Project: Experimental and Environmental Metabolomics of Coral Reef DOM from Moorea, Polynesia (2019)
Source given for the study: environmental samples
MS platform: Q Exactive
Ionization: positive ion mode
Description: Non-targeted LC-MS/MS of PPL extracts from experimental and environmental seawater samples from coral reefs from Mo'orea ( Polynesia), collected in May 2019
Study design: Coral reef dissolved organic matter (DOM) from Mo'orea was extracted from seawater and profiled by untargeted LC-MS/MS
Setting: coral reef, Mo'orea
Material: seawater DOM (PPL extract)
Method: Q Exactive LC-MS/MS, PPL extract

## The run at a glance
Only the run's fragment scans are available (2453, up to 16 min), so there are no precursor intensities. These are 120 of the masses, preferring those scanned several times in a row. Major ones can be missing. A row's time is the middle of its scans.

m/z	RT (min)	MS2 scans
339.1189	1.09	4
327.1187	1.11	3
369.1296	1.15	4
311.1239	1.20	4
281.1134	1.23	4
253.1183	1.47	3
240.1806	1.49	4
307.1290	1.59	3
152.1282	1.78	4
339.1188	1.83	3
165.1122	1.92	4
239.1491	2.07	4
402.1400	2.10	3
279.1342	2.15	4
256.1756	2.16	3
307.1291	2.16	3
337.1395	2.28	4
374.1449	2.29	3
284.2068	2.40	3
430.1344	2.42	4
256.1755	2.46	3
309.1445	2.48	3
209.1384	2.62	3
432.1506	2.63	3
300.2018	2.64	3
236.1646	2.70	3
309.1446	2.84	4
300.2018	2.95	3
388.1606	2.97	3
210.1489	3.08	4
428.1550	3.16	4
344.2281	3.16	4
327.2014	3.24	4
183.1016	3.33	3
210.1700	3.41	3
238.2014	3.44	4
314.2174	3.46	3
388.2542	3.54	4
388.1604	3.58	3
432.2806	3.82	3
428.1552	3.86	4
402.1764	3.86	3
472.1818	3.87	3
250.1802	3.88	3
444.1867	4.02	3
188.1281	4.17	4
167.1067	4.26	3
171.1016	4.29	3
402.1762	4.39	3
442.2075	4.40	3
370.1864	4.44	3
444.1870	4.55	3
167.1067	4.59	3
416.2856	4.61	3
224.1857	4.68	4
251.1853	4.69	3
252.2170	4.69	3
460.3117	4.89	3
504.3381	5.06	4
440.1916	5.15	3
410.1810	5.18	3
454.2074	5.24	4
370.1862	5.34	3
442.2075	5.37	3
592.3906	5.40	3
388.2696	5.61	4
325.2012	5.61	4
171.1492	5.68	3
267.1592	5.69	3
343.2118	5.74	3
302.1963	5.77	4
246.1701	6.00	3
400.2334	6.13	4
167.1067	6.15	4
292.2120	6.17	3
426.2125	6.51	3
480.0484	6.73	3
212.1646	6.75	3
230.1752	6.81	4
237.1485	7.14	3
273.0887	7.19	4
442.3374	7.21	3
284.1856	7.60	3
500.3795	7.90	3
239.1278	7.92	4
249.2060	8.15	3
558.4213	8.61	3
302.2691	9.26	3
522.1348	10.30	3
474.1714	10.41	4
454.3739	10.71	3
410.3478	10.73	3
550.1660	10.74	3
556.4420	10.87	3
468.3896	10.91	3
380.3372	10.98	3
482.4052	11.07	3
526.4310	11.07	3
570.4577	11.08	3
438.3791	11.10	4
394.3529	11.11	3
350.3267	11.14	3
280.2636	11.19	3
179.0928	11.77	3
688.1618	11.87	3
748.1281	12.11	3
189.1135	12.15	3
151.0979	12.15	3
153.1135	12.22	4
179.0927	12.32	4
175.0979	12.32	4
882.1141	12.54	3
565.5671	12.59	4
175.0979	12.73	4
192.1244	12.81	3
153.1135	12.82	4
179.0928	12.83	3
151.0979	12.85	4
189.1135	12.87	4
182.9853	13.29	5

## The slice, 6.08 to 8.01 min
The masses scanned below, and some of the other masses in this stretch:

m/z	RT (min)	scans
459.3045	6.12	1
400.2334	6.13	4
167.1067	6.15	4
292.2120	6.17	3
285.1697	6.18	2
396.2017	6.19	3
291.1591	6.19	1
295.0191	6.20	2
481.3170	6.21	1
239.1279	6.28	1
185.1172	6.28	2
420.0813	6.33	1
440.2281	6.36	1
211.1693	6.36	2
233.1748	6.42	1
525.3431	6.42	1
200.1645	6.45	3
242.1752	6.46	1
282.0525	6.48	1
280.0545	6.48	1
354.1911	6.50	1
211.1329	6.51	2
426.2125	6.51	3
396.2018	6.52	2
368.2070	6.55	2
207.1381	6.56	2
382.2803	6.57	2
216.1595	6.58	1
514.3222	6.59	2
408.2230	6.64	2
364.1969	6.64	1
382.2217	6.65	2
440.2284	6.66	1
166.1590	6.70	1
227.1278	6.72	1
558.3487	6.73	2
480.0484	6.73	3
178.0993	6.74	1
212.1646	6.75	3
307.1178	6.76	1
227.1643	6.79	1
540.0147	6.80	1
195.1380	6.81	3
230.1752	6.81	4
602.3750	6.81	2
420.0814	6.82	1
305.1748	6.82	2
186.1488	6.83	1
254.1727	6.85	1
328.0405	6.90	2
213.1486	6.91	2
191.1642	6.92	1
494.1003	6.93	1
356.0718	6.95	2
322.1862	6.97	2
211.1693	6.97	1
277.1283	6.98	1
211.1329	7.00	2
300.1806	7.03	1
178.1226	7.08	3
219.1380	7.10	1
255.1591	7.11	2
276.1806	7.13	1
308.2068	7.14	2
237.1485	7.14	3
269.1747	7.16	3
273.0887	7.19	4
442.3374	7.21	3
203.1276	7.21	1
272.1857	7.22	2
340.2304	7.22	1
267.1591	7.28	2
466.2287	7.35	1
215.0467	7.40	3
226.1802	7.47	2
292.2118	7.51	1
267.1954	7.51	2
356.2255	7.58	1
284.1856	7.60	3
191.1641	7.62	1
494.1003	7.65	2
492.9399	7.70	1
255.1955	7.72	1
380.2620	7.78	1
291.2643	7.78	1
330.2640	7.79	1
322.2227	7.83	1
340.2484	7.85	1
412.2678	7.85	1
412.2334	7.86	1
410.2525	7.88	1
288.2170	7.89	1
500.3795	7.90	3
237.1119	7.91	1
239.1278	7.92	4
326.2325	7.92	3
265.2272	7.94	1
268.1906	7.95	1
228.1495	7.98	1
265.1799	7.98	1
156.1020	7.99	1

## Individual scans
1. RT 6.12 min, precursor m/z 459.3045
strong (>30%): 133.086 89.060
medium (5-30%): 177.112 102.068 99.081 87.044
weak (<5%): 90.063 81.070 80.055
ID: Small ions: 133.086 C6H13O3+, 99.081 C6H11O+, 89.060 C4H9O2+, 87.044 C4H7O2+. Possible markers: 133.086 (polyethylene glycol unit), 89.060 (polyethylene glycol unit).

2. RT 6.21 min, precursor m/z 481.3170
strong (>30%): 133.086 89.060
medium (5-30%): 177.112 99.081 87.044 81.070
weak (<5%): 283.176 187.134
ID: Small ions: 133.086 C6H13O3+, 99.081 C6H11O+, 89.060 C4H9O2+, 87.044 C4H7O2+, 81.070 C6H9+. Possible markers: 133.086 (polyethylene glycol unit), 89.060 (polyethylene glycol unit). Candidate ion formulas, none certain: C27H45O7+ 0.30.

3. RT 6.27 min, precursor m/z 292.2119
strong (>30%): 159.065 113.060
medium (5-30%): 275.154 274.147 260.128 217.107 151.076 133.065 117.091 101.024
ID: Tentative composition C14H30NO5+. Estimated probability 0.56.
Peak formulas, by exact mass:
- 101.024 C4H5O3+
- 113.060 C6H9O2+
- 117.091 C6H13O2+
- 133.065 C9H9O+
- 151.076 C9H11O2+
- 159.065 C7H11O4+

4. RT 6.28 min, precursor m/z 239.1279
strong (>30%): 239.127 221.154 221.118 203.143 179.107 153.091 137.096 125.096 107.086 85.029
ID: Ion formula C13H19O4+; adduct and structure open. Estimated probability 0.99.
Peak formulas, by exact mass:
- 85.029 C4H5O2+
- 107.086 C8H11+
- 125.096 C8H13O+
- 137.096 C9H13O+
- 153.091 C9H13O2+ (C4H6O2 lost)
- 179.107 C11H15O2+ (C2H4O2 lost)
- 221.118 C13H17O3+ (H2O lost)
- 239.127 C13H19O4+ (precursor)

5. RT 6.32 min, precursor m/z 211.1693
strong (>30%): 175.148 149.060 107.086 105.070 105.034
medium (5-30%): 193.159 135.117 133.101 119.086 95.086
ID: Ion C13H23O2+, likely [M+H]+ of C13H22O2; structure open. Estimated probability 0.92.
Peak formulas, by exact mass:
- 95.086 C7H11+
- 105.070 C8H9+
- 107.086 C8H11+
- 133.101 C10H13+
- 135.117 C10H15+ (C3H8O2 lost)
- 175.148 C13H19+ (2 H2O lost)
- 193.159 C13H21O+ (H2O lost)

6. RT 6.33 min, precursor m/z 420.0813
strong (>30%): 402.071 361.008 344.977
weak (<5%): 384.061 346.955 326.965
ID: Precursor loses H2O to 402.071, C3H9N to 361.008. Candidate ion formulas, none certain: C20H23BrNO4+ 0.08.

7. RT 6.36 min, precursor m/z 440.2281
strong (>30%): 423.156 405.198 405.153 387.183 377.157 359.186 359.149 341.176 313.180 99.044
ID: Ion formula C22H34NO8+; adduct and structure open. Estimated probability 0.99.
Peak formulas, by exact mass:
- 99.044 C5H7O2+
- 313.180 C20H25O3+
- 341.176 C21H25O4+
- 359.149 C20H23O6+
- 359.186 C21H27O5+

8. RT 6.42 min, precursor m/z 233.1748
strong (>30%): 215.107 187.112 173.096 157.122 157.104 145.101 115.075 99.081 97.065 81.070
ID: Ion formula C12H25O4+; adduct and structure open. A better scan would help confirm this. Estimated probability 0.95.
Peak formulas, by exact mass:
- 81.070 C6H9+
- 97.065 C6H9O+
- 99.081 C6H11O+
- 115.075 C6H11O2+
- 145.101 C11H13+
- 157.122 C9H17O2+ (C3H8O2 lost)

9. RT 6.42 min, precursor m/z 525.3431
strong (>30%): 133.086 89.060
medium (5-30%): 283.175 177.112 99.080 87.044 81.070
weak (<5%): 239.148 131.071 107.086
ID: Candidate ion formulas, none certain: C29H49O8+ 0.53. Assuming C29H49O8+: fragments: 283.175 C12H27O7+, 131.071 C6H11O3+, 107.086 C8H11+, 99.080 C6H11O+, 87.044 C4H7O2+, 81.070 C6H9+.

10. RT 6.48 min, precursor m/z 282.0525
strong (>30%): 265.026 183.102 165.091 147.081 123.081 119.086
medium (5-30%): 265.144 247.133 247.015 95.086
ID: Tentative composition C10H19BrNO3+. What was isolated is the M+2 isotope of that ion.

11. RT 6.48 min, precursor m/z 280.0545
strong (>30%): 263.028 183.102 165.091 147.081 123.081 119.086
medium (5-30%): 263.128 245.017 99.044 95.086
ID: Ion C10H19BrNO3+, likely [M+NH4]+ of C10H15BrO3; structure open. Estimated probability 0.91.
Peak formulas, by exact mass:
- 95.086 C7H11+
- 99.044 C5H7O2+
- 119.086 C9H11+
- 123.081 C8H11O+
- 147.081 C10H11O+
- 245.017 C10H14BrO2+ (H2O + NH3 lost)
- 263.028 C10H16BrO3+ (NH3 lost)

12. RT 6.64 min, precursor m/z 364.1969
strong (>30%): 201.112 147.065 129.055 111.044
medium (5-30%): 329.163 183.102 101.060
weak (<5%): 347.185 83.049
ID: [M+NH4]+ of C16H26O8; a weak lead is 6-[4-(5-carboxypentanoyloxy)butoxy]-6-oxohexanoic acid, O=C(O)CCCCC(=O)OCCCCOC(=O)CCCCC(=O)O or something close to it. Estimated probability 0.51. Likely class: Carboxylic acids and derivatives.
Peak formulas, by exact mass:
- 83.049 C5H7O+
- 101.060 C5H9O2+
- 111.044 C6H7O2+
- 129.055 C6H9O3+
- 147.065 C6H11O4+
- 183.102 C10H15O3+
- 201.112 C10H17O4+
Ranked candidates for C16H26O8 [M+NH4]+:
- 6-[4-(5-carboxypentanoyloxy)butoxy]-6-oxohexanoic acid, O=C(O)CCCCC(=O)OCCCCOC(=O)CCCCC(=O)O (41%)
- 6-[3-(5-carboxypentanoyloxy)butoxy]-6-oxohexanoic acid, CC(CCOC(=O)CCCCC(=O)O)OC(=O)CCCCC(=O)O (15%)
- something else (44%)

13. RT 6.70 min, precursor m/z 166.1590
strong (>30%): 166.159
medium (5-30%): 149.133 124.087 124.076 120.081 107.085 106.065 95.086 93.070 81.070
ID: Ion formula C11H20N+; adduct and structure open. May be an in-source fragment. Estimated probability 0.98.
Peak formulas, by exact mass:
- 81.070 C6H9+ (C5H11N lost)
- 93.070 C7H9+ (C4H11N lost)
- 95.086 C7H11+ (C4H9N lost)
- 107.085 C8H11+ (C3H9N lost)
- 149.133 C11H17+ (NH3 lost)
- 166.159 C11H20N+ (precursor)

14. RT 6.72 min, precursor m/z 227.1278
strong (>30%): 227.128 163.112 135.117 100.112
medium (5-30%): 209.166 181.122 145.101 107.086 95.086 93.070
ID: Ion C12H19O4+, likely [M+H]+ of C12H18O4; structure open. Estimated probability 0.87.
Peak formulas, by exact mass:
- 93.070 C7H9+
- 95.086 C7H11+
- 107.086 C8H11+
- 135.117 C10H15+ (C2H4O4 lost)
- 145.101 C11H13+
- 163.112 C11H15O+ (CH2O2 + H2O lost)
- 181.122 C11H17O2+ (CH2O2 lost)
- 227.128 C12H19O4+ (precursor)

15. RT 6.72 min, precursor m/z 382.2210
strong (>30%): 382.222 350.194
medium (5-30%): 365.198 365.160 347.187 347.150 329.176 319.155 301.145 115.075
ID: Tentative composition C20H32NO6+. A better scan would help confirm this.

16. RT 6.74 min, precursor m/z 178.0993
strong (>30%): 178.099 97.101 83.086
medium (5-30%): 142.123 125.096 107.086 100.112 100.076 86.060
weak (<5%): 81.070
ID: Tentatively 8-chlorooctanamide, NC(=O)CCCCCCCCl (C8H16ClNO, [M+H]+). Estimated probability 0.64. Likely class: Fatty Acyls.
Peak formulas, by exact mass:
- 81.070 C6H9+
- 83.086 C6H11+ (C2H6ClNO lost)
- 86.060 C4H8NO+ (C4H9Cl lost)
- 97.101 C7H13+ (CH4ClNO lost)
- 100.076 C5H10NO+ (C3H7Cl lost)
- 100.112 C6H14N+ (C2H3ClO lost)
- 142.123 C8H16NO+ (HCl lost)
- 178.099 C8H17ClNO+ (precursor)
Ranked candidates for C8H16ClNO [M+H]+:
- 8-chlorooctanamide, NC(=O)CCCCCCCCl (64%)
- something else (36%)

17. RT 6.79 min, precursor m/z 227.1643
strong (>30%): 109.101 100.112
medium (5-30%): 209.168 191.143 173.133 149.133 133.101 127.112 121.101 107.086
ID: Ion C13H23O3+, likely [M+H]+ of C13H22O3; structure open. Estimated probability 0.89.
Peak formulas, by exact mass:
- 107.086 C8H11+
- 109.101 C8H13+
- 121.101 C9H13+
- 127.112 C8H15O+
- 133.101 C10H13+
- 149.133 C11H17+ (C2H6O3 lost)
- 173.133 C13H17+ (3 H2O lost)
- 191.143 C13H19O+ (2 H2O lost)

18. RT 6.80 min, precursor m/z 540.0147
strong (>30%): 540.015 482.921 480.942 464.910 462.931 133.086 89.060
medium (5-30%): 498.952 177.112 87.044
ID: Precursor loses C3H9N to 480.942. Small ions: 133.086 C6H13O3+, 89.060 C4H9O2+, 87.044 C4H7O2+. Possible markers: 133.086 (polyethylene glycol unit), 89.060 (polyethylene glycol unit).

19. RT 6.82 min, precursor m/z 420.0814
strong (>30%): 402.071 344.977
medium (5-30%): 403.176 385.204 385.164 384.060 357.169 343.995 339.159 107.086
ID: Precursor loses H2O to 402.071, 2 H2O to 384.060. Small ions: 107.086 C8H11+. Candidate ion formulas, none certain: C18H20ClNNaO7+ 0.12.

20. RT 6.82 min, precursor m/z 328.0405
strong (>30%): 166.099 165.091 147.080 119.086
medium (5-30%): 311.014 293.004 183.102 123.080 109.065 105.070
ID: Precursor loses H2O + NH3 to 293.004. Small ions: 123.080 C8H11O+, 119.086 C9H11+, 109.065 C7H9O+, 105.070 C8H9+. Candidate ion formulas, none certain: C14H15ClNO4S+ 0.46.

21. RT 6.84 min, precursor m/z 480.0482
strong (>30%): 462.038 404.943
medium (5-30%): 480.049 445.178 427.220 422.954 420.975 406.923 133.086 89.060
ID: Precursor loses H2O to 462.038. Small ions: 133.086 C6H13O3+, 89.060 C4H9O2+. Candidate ion formulas, none certain: C24H15ClNO8+ 0.34.

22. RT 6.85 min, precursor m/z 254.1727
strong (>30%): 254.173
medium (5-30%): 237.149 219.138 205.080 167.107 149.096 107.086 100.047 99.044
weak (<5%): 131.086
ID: No annotation.

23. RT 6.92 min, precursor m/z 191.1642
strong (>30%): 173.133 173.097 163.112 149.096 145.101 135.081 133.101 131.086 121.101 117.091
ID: Ion C10H23O3+, likely [M+H]+ of C10H22O3; structure open. Much of the strong signal is not assigned to this ion.

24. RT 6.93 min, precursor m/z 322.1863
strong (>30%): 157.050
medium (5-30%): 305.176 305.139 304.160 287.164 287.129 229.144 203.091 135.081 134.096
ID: Ion C14H28NO7+, likely [M+NH4]+ of C14H24O7; structure open. Estimated probability 0.79.
Peak formulas, by exact mass:
- 135.081 C9H11O+
- 157.050 C7H9O4+
- 203.091 C9H15O5+
- 229.144 C12H21O4+ (C2H7NO3 lost)

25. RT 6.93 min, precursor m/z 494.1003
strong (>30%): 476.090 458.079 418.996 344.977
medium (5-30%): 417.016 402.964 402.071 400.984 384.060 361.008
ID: Precursor loses H2O to 476.090, 2 H2O to 458.079.

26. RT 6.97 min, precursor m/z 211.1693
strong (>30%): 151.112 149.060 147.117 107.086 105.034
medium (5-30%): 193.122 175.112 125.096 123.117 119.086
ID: Ion C13H23O2+, likely [M+H]+ of C13H22O2; structure open. Estimated probability 0.84.
Peak formulas, by exact mass:
- 107.086 C8H11+
- 123.117 C9H15+ (C4H8O2 lost)
- 125.096 C8H13O+ (C5H10O lost)
- 147.117 C11H15+
- 151.112 C10H15O+ (C3H8O lost)

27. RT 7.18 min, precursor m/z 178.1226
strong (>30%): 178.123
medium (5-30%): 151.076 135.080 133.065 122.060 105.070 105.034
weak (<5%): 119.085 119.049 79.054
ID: Ion C11H16NO+, likely [M+H]+ of C11H15NO; structure open. Estimated probability 0.86.
Peak formulas, by exact mass:
- 79.054 C6H7+ (C5H9NO lost)
- 105.034 C7H5O+ (C4H11N lost)
- 105.070 C8H9+ (C3H7NO lost)
- 119.049 C8H7O+ (C3H9N lost)
- 119.085 C9H11+ (C2H5NO lost)
- 122.060 C7H8NO+ (C4H8 lost)
- 133.065 C9H9O+ (C2H7N lost)
- 135.080 C9H11O+ (C2H5N lost)
- 178.123 C11H16NO+ (precursor)

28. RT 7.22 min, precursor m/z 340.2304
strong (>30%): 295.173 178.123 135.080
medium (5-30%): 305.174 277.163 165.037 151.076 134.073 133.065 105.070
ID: Ion C19H34NO2S+, likely [M+H]+ of C19H33NO2S; structure open. Estimated probability 0.79.
Peak formulas, by exact mass:
- 105.070 C8H9+
- 133.065 C9H9O+
- 135.080 C9H11O+
- 151.076 C9H11O2+
- 165.037 C9H9OS+
- 178.123 C11H16NO+
- 277.163 C17H25OS+
- 295.173 C17H27O2S+ (C2H7N lost)

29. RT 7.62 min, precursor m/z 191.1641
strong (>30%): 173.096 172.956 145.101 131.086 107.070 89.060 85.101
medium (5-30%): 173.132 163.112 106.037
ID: Ion C10H23O3+, likely [M+H]+ of C10H22O3; structure open.

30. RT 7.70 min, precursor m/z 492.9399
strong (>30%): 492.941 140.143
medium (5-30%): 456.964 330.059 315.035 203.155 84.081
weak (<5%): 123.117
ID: Precursor loses HCl to 456.964. Small ions: 140.143 C9H18N+, 84.081 C5H10N+.

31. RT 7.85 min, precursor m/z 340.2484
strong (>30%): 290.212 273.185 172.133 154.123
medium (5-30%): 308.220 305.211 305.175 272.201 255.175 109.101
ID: Ion C19H34NO4+, likely [M+H]+ of C19H33NO4; structure open. Estimated probability 0.87.
Peak formulas, by exact mass:
- 109.101 C8H13+
- 154.123 C9H16NO+
- 172.133 C9H18NO2+
- 255.175 C18H23O+
- 272.201 C18H26NO+
- 273.185 C18H25O2+
- 290.212 C18H28NO2+
- 305.211 C19H29O3+ (H2O + NH3 lost)

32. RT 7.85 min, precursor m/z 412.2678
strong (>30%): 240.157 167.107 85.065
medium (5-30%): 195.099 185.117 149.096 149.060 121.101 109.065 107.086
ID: Small ions: 167.107 C10H15O2+, 149.096 C10H13O+, 121.101 C9H13+, 109.065 C7H9O+, 107.086 C8H11+, 85.065 C5H9O+.

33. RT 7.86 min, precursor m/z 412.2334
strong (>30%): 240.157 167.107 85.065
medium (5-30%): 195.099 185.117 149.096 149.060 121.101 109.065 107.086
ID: Ion C21H34NO7+, likely [M+NH4]+ of C21H30O7; structure open. Estimated probability 0.87.
Peak formulas, by exact mass:
- 85.065 C5H9O+
- 107.086 C8H11+
- 109.065 C7H9O+
- 121.101 C9H13+
- 149.060 C9H9O2+
- 149.096 C10H13O+
- 167.107 C10H15O2+
- 185.117 C10H17O3+

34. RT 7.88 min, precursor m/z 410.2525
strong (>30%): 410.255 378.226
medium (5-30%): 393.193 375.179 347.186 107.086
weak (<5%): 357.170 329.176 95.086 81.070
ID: Tentative composition C22H36NO6+. A better scan would help confirm this.

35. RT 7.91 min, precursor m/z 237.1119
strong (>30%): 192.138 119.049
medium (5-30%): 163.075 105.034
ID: Tentative composition C13H17O4+. Much of the strong signal is not assigned to this ion.

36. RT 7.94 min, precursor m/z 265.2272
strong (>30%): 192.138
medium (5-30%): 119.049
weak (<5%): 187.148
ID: Tentative composition C16H29N2O+. The call may need more than this one scan. Estimated probability 0.67.
Peak formulas, by exact mass:
- 119.049 C8H7O+
- 187.148 C14H19+
- 192.138 C12H18NO+ (C4H11N lost)

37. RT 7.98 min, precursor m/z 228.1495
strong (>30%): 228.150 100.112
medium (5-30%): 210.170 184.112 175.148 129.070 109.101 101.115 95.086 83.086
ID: Tentative composition C14H18N3+. Estimated probability 0.82.
Peak formulas, by exact mass:
- 83.086 C6H11+
- 95.086 C7H11+
- 100.112 C6H14N+
- 109.101 C8H13+
- 129.070 C10H9+ (C4H9N3 lost)
- 184.112 C13H14N+ (CH4N2 lost)
- 228.150 C14H18N3+ (precursor)

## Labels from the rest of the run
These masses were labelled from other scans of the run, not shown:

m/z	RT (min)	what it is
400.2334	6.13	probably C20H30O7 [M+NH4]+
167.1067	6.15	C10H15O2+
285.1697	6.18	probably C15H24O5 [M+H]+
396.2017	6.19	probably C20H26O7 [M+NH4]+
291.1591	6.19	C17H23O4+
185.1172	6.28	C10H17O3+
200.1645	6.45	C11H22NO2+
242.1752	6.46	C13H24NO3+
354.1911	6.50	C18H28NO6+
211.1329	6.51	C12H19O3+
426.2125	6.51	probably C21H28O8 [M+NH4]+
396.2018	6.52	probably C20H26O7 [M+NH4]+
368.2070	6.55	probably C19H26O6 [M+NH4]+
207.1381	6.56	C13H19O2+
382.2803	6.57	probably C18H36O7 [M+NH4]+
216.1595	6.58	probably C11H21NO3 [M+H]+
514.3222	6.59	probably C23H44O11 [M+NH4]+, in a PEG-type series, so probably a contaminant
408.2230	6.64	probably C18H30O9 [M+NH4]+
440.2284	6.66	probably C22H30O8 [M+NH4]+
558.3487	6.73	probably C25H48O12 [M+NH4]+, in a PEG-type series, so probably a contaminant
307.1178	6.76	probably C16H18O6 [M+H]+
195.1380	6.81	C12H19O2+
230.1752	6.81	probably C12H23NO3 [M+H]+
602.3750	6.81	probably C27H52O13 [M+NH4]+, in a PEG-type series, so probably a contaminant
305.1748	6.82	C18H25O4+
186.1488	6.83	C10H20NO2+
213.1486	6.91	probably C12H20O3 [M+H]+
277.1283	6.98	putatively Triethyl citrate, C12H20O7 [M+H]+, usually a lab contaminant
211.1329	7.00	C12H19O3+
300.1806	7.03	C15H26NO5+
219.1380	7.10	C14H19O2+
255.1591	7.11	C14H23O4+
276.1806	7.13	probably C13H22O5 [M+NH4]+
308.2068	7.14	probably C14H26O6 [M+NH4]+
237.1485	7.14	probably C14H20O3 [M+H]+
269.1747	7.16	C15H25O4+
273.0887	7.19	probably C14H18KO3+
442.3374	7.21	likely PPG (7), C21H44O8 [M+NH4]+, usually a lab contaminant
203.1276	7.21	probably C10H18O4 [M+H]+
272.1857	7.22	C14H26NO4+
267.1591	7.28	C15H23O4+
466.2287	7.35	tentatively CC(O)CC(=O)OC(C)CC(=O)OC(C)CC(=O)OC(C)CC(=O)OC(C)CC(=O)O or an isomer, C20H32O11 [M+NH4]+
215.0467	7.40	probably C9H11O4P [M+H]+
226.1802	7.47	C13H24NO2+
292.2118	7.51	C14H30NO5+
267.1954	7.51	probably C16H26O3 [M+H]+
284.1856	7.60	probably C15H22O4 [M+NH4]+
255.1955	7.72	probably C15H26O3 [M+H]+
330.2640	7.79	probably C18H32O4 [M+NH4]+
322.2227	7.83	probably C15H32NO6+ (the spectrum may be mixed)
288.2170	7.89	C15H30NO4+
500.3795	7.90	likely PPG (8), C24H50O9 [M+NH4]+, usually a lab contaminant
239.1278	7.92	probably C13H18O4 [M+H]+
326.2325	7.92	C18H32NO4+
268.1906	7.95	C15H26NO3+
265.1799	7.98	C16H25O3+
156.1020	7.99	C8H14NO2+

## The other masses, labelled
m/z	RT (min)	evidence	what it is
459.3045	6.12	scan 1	unlabelled
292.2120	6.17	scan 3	tentatively C14H30NO5+
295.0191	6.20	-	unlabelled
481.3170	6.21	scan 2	unlabelled
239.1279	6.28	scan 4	C13H19O4+
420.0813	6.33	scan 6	unlabelled
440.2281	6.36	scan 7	C22H34NO8+
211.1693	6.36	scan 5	probably C13H22O2 [M+H]+
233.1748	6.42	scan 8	probably C12H25O4+
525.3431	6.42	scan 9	unlabelled
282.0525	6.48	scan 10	perhaps an isotope peak of C10H19BrNO3+
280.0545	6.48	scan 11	probably C10H15BrO3 [M+NH4]+
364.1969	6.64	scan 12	tentatively 6-[4-(5-carboxypentanoyloxy)butoxy]-6-oxohexanoic acid or an isomer, C16H26O8 [M+NH4]+, usually a lab contaminant
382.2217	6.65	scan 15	tentatively C20H32NO6+
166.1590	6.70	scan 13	C11H20N+
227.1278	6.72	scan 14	probably C12H18O4 [M+H]+
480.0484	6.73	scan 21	unlabelled
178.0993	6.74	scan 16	tentatively 8-chlorooctanamide, C8H16ClNO [M+H]+
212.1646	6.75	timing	probably [M+H-H2O]+ of the molecule that gives 230.1752 (C12H23NO3)
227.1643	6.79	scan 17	probably C13H22O3 [M+H]+
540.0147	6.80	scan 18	unlabelled
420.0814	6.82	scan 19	unlabelled
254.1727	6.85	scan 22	unlabelled
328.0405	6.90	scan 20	unlabelled
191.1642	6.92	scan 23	probably C10H22O3 [M+H]+ (the spectrum may be mixed)
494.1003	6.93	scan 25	unlabelled
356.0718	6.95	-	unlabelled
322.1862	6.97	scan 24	probably C14H24O7 [M+NH4]+
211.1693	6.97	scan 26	probably C13H22O2 [M+H]+
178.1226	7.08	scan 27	probably C11H15NO [M+H]+
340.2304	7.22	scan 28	probably C19H33NO2S [M+H]+
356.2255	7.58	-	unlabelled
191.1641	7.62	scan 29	probably C10H22O3 [M+H]+
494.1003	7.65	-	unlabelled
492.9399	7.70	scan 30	unlabelled
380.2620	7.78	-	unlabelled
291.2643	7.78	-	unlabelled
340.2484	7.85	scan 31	probably C19H33NO4 [M+H]+
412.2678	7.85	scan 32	unlabelled
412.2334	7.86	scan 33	probably C21H30O7 [M+NH4]+
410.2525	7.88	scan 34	tentatively C22H36NO6+
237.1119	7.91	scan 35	tentatively C13H17O4+ (the spectrum may be mixed)
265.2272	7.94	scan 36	tentatively C16H29N2O+
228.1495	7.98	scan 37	tentatively C14H18N3+

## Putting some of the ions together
- At 6.81 min, 2 masses probably come from one molecule, C12H23NO3: 230.1752 [M+H]+ and 212.1646 [M+H-H2O]+.